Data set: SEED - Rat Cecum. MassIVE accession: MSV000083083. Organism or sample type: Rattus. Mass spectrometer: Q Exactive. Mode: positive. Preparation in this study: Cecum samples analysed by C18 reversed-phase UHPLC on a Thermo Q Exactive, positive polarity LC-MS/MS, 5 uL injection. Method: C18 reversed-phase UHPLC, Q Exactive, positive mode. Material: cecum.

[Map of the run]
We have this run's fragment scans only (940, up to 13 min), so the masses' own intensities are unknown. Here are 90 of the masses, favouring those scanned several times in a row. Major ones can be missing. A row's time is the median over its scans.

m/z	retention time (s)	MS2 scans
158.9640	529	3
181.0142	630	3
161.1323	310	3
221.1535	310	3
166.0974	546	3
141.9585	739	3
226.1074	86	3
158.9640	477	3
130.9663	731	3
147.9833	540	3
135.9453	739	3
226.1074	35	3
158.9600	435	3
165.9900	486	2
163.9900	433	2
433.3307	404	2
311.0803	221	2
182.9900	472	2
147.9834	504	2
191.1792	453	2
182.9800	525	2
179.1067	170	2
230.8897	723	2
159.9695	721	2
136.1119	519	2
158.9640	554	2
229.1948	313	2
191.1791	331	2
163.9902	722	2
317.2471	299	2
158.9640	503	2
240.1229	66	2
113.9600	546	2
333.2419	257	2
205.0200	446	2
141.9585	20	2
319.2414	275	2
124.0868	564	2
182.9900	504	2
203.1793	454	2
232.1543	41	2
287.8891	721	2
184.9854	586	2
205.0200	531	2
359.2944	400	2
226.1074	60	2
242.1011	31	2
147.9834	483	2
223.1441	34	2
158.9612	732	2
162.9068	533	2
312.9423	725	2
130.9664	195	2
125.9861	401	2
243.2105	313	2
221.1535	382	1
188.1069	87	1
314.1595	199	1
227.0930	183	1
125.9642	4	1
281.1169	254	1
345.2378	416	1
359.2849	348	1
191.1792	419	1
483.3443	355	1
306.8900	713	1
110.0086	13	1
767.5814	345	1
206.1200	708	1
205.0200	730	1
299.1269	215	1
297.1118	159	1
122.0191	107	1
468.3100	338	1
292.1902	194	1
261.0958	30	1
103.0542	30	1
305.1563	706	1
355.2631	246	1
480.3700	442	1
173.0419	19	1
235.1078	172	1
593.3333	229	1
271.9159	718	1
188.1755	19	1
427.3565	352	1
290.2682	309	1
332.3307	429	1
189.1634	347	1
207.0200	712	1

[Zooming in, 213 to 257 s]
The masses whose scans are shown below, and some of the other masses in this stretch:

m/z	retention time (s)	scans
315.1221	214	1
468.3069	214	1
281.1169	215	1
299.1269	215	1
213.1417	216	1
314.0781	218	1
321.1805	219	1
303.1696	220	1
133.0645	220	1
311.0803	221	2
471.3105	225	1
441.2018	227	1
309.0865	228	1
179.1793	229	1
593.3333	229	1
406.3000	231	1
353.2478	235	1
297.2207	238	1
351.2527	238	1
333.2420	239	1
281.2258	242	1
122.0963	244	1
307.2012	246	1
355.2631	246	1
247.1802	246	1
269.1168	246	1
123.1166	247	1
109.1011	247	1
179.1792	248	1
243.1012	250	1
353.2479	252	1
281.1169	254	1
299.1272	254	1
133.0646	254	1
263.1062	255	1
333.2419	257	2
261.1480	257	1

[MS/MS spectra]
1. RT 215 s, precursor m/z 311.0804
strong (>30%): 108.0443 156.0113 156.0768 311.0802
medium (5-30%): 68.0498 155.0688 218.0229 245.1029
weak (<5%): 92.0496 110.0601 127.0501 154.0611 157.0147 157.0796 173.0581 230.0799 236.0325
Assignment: [M+H]+ of Sulfadimethoxine (C12H14N4O4S); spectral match. COc1cc(NS(=O)(=O)c2ccc(N)cc2)nc(OC)n1 Ambiguous: Sulfadoxine (COc1ncnc(NS(=O)(=O)c2ccc(N)cc2)c1OC) fits too. Compound class: Benzene and substituted derivatives.
Peak assignments:
  311.0802 = precursor
  245.1029 = C12H13N4O2+ (loss of H2O2S)
  218.0229 = C6H8N3O4S+ (loss of C6H7N)
  156.0768 = C6H10N3O2+
  156.0113 = C6H6NO2S+
  154.0611 = C6H8N3O2+
  127.0501 = C5H7N2O2+
  110.0601 = C6H8NO+
  108.0443 = C6H6NO+
  92.0496 = C6H6N+

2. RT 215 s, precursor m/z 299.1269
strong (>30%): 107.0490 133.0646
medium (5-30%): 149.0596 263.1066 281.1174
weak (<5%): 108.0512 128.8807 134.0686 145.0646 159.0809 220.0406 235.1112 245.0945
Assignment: Level 2: Enterolactone | C18H18O4 | [M+H]+ | O=C1OCC(Cc2cccc(O)c2)C1Cc1cccc(O)c1.
Peak assignments:
  281.1174 = C18H17O3+ (loss of H2O)
  263.1066 = C18H15O2+ (loss of 2 H2O)
  235.1112 = C17H15O+ (loss of CH2O2 + H2O)
  159.0809 = C11H11O+
  149.0596 = C9H9O2+
  145.0646 = C10H9O+
  133.0646 = C9H9O+
  107.0490 = C7H7O+ from *Cc1cccc(O)c1

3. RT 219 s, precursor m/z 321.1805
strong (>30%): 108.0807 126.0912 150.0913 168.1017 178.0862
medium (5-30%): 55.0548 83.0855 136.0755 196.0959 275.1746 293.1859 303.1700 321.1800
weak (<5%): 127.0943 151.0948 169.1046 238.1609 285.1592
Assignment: Ion C17H25N2O4+, likely [M+H]+ of C17H24N2O4; structure open.
Peak assignments:
  321.1800 = precursor
  303.1700 = C17H23N2O3+ (loss of H2O)
  293.1859 = C16H25N2O3+ (loss of CO)
  285.1592 = C17H21N2O2+ (loss of 2 H2O)
  275.1746 = C16H23N2O2+ (loss of CH2O2)
  196.0959 = C10H14NO3+
  178.0862 = C10H12NO2+
  168.1017 = C9H14NO2+
  150.0913 = C9H12NO+
  136.0755 = C8H10NO+
  126.0912 = C7H12NO+
  108.0807 = C7H10N+
  83.0855 = C6H11+
  55.0548 = C4H7+

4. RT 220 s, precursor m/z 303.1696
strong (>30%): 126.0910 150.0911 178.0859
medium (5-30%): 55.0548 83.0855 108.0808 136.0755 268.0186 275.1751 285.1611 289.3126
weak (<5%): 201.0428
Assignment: Comes out with scan 3, and the two masses fit one molecule, C17H24N2O4, as [M+H]+ there and [M+H-H2O]+ here. The ion is then C17H23N2O3+.
Peak assignments:
  275.1751 = C16H23N2O2+ (loss of CO)
  178.0859 = C10H12NO2+
  150.0911 = C9H12NO+
  136.0755 = C8H10NO+
  126.0910 = C7H12NO+
  108.0808 = C7H10N+
  83.0855 = C6H11+
  55.0548 = C4H7+

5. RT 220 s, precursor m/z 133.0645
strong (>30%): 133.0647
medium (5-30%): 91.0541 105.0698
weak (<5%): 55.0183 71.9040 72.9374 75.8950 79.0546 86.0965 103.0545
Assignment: The ion is C9H9O+.
Peak assignments:
  133.0647 = precursor
  105.0698 = C8H9+ (loss of CO)
  103.0545 = C8H7+ (loss of CH2O)
  91.0541 = C7H7+ (loss of C2H2O)
  79.0546 = C6H7+ (loss of C3H2O)
  55.0183 = C3H3O+ (loss of C6H6)

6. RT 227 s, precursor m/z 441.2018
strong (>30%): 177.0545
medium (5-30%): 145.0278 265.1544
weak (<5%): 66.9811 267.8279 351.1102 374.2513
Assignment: Best structure, with high confidence: Diferuloyl putrescine, COc1cc(C=CC(=O)NCCCCNC(=O)C=Cc2ccc(O)c(OC)c2)ccc1O (C24H28N2O6, [M+H]+). Likely class: Cinnamic acids and derivatives.
Peak assignments:
  265.1544 = C14H21N2O3+ from *NCCCCNC(=O)C=Cc1ccc(O)c(OC)c1
  177.0545 = C10H9O3+ feruloyl acylium
  145.0278 = C9H5O2+
Structure candidates for C24H28N2O6 [M+H]+, most likely first:
  Diferuloyl putrescine, COc1cc(C=CC(=O)NCCCCNC(=O)C=Cc2ccc(O)c(OC)c2)ccc1O, p=93%
  none of these, p=7%

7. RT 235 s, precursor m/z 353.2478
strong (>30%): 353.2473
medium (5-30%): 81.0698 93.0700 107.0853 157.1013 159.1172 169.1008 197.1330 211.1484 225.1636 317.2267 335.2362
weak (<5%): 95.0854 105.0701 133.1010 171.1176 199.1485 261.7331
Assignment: Best ion formula, uncertain: C24H33O2+.
Peak assignments:
  353.2473 = precursor
  335.2362 = C24H31O+ (loss of H2O)
  317.2267 = C24H29+ (loss of 2 H2O)
  225.1636 = C17H21+
  211.1484 = C16H19+
  199.1485 = C15H19+
  197.1330 = C15H17+
  171.1176 = C13H15+
  169.1008 = C13H13+
  159.1172 = C12H15+
  157.1013 = C12H13+
  133.1010 = C10H13+
  107.0853 = C8H11+
  105.0701 = C8H9+
  95.0854 = C7H11+
  93.0700 = C7H9+
  81.0698 = C6H9+

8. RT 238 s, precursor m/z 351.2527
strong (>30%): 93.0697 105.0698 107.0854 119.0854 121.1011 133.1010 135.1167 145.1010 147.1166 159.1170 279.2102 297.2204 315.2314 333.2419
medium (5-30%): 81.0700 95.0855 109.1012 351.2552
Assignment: The ion is C21H35O4+.
Peak assignments:
  351.2552 = precursor
  333.2419 = C21H33O3+ (loss of H2O)
  315.2314 = C21H31O2+ (loss of 2 H2O)
  297.2204 = C21H29O+ (loss of 3 H2O)
  279.2102 = C21H27+
  159.1170 = C12H15+
  147.1166 = C11H15+
  145.1010 = C11H13+
  135.1167 = C10H15+
  133.1010 = C10H13+
  121.1011 = C9H13+
  119.0854 = C9H11+
  109.1012 = C8H13+
  107.0854 = C8H11+
  105.0698 = C8H9+
  95.0855 = C7H11+
  93.0697 = C7H9+
  81.0700 = C6H9+

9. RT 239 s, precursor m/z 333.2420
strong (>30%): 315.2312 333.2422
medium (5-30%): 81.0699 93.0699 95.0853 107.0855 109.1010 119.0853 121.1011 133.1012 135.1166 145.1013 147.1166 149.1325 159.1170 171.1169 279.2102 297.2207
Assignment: The ion is C21H33O3+. Likely class: Steroids and steroid derivatives.
Peak assignments:
  333.2422 = precursor
  315.2312 = C21H31O2+ (loss of H2O)
  297.2207 = C21H29O+ (loss of 2 H2O)
  279.2102 = C21H27+ (loss of 3 H2O)
  171.1169 = C13H15+
  159.1170 = C12H15+
  149.1325 = C11H17+
  147.1166 = C11H15+
  145.1013 = C11H13+
  135.1166 = C10H15+
  133.1012 = C10H13+
  121.1011 = C9H13+
  119.0853 = C9H11+
  109.1010 = C8H13+
  107.0855 = C8H11+
  95.0853 = C7H11+
  93.0699 = C7H9+
  81.0699 = C6H9+

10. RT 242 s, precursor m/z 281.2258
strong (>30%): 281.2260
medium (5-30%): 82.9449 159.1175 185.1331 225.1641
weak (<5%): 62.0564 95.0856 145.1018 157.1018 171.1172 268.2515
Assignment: The ion is C21H29+.
Peak assignments:
  281.2260 = precursor
  225.1641 = C17H21+ (loss of C4H8)
  185.1331 = C14H17+ (loss of C7H12)
  171.1172 = C13H15+
  159.1175 = C12H15+
  157.1018 = C12H13+
  145.1018 = C11H13+
  95.0856 = C7H11+
Structure candidates for C21H32O2 [M+H-2H2O]+, most likely first:
  CCC1CCC2C3=CC=C4CC(O)CC(O)C4(C)C3CCC12C, p=24%
  C=CC1(O)CCC2C3CC=C4CC(O)CCC4(C)C3CCC21C, p=8%
  CC12CCC(O)CC1=CC=C1C2CCC2(C)C(CCO)CCC12, p=6%
  CCC1C(O)CC2C3=CC=C4CC(O)CCC4(C)C3CCC21C, p=3%
  none of these, p=59%

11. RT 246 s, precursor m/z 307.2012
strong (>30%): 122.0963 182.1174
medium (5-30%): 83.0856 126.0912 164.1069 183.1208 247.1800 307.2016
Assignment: Best ion formula, uncertain: C17H27N2O3+.
Peak assignments:
  307.2016 = precursor
  247.1800 = C15H23N2O+ (loss of C2H4O2)
  182.1174 = C10H16NO2+
  164.1069 = C10H14NO+
  126.0912 = C7H12NO+
  122.0963 = C8H12N+
  83.0856 = C6H11+

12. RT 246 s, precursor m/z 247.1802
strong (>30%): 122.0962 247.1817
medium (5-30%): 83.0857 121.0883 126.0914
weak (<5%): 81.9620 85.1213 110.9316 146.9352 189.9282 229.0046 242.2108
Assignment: The ion is C15H23N2O+.
Peak assignments:
  247.1817 = precursor
  126.0914 = C7H12NO+
  122.0962 = C8H12N+
  83.0857 = C6H11+

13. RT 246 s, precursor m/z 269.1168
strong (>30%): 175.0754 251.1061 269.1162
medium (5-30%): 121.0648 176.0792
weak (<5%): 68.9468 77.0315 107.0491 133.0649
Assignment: The ion is C17H17O3+.
Peak assignments:
  269.1162 = precursor
  251.1061 = C17H15O2+ (loss of H2O)
  175.0754 = C11H11O2+ (loss of C6H6O)
  133.0649 = C9H9O+
  121.0648 = C8H9O+

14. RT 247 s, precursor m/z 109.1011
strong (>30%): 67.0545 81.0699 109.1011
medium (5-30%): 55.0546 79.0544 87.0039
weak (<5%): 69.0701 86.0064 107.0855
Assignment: The ion is C8H13+.
Peak assignments:
  109.1011 = precursor
  81.0699 = C6H9+ (loss of C2H4)
  79.0544 = C6H7+ (loss of C2H6)
  67.0545 = C5H7+ (loss of C3H6)
  55.0546 = C4H7+ (loss of C4H6)

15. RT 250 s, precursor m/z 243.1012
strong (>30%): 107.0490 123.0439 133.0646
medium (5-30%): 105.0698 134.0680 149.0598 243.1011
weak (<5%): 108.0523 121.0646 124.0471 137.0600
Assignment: Equol, C15H14O3, [M+H]+, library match (level 2). SMILES Oc1ccc(C2COc3cc(O)ccc3C2)cc1.
Peak assignments:
  243.1011 = precursor
  149.0598 = C9H9O2+ from *C1COc2cc(O)ccc2C1
  137.0600 = C8H9O2+
  133.0646 = C9H9O+
  123.0439 = C7H7O2+
  121.0646 = C8H9O+
  107.0490 = C7H7O+ hydroxybenzyl
  105.0698 = C8H9+

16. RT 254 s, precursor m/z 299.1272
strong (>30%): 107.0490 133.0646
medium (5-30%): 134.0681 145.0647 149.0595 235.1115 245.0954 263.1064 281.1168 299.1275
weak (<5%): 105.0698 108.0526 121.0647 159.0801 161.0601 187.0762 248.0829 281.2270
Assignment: Neutral formula C18H18O4 ([M+H]+); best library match Enterolactone, SMILES O=C1OCC(Cc2cccc(O)c2)C1Cc1cccc(O)c1. Compound class: Lignans, neolignans and related compounds / Furanoid lignans.
Peak assignments:
  299.1275 = precursor
  281.1168 = C18H17O3+ (loss of H2O)
  263.1064 = C18H15O2+ (loss of 2 H2O)
  245.0954 = C18H13O+ (loss of 3 H2O)
  235.1115 = C17H15O+ (loss of CH2O2 + H2O)
  187.0762 = C12H11O2+
  161.0601 = C10H9O2+
  159.0801 = C11H11O+
  149.0595 = C9H9O2+
  145.0647 = C10H9O+
  133.0646 = C9H9O+
  121.0647 = C8H9O+
  107.0490 = C7H7O+ from *Cc1cccc(O)c1
  105.0698 = C8H9+

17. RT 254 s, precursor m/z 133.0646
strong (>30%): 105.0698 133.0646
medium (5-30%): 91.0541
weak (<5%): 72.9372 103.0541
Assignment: The ion is C9H9O+.
Peak assignments:
  133.0646 = precursor
  105.0698 = C8H9+ (loss of CO)
  91.0541 = C7H7+ (loss of C2H2O)

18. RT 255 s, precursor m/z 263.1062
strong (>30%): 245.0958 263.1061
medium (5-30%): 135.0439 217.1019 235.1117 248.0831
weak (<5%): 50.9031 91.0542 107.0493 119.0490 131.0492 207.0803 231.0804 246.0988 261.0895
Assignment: Elutes with scan 16, and the two masses fit one molecule, C18H18O4, as [M+H]+ there and [M+H-2H2O]+ here. So this ion is probably C18H15O2+.
Peak assignments:
  263.1061 = precursor
  248.0831 = C17H12O2+•
  245.0958 = C18H13O+ (loss of H2O)
  235.1117 = C17H15O+ (loss of CO)
  231.0804 = C17H11O+ (loss of CH4O)
  217.1019 = C17H13+ (loss of CH2O2)
  207.0803 = C15H11O+ (loss of C3H4O)
  135.0439 = C8H7O2+
  131.0492 = C9H7O+
  119.0490 = C8H7O+
  107.0493 = C7H7O+
  91.0542 = C7H7+

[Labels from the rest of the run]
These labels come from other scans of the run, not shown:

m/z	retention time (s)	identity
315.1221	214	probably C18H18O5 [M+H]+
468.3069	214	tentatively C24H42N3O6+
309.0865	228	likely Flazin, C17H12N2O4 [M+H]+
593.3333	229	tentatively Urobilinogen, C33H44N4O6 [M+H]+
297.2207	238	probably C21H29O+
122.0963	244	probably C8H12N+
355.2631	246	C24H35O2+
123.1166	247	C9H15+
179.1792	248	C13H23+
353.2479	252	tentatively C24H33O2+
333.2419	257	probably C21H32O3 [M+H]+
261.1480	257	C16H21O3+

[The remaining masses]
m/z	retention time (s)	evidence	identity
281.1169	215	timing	probably [M+H-H2O]+ of the molecule that gives 299.1269 (putatively Enterolactone)
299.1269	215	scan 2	putatively Enterolactone, C18H18O4 [M+H]+
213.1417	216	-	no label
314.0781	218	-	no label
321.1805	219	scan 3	probably C17H24N2O4 [M+H]+
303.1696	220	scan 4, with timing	probably [M+H-H2O]+ of the molecule that gives 321.1805 (C17H24N2O4)
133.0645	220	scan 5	C9H9O+
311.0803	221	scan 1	putatively Sulfadimethoxine or an isomer, C12H14N4O4S [M+H]+, often an added standard
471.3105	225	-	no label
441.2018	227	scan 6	Diferuloyl putrescine, C24H28N2O6 [M+H]+
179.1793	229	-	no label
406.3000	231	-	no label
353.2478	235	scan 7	tentatively C24H33O2+
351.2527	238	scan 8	C21H35O4+
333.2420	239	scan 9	C21H33O3+
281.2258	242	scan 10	C21H29+
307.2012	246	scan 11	tentatively C17H27N2O3+
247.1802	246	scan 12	C15H23N2O+
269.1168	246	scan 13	C17H17O3+
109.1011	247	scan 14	C8H13+
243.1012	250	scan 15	putatively Equol, C15H14O3 [M+H]+
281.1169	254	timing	probably [M+H-H2O]+ of the molecule that gives 299.1272 (putatively Enterolactone)
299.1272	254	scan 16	putatively Enterolactone, C18H18O4 [M+H]+
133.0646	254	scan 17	C9H9O+
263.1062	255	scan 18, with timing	probably [M+H-2H2O]+ of the molecule that gives 299.1272 (putatively Enterolactone)

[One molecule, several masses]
- At 215 s, 2 masses probably come from one molecule, putatively Enterolactone (C18H18O4): 299.1269 [M+H]+ and 281.1169 [M+H-H2O]+.
- At 219 s, 2 masses probably come from one molecule, C17H24N2O4: 321.1805 [M+H]+ and 303.1696 [M+H-H2O]+.
- At 254 s, 3 masses probably come from one molecule, putatively Enterolactone (C18H18O4): 299.1272 [M+H]+, 281.1169 [M+H-H2O]+ and 263.1062 [M+H-2H2O]+.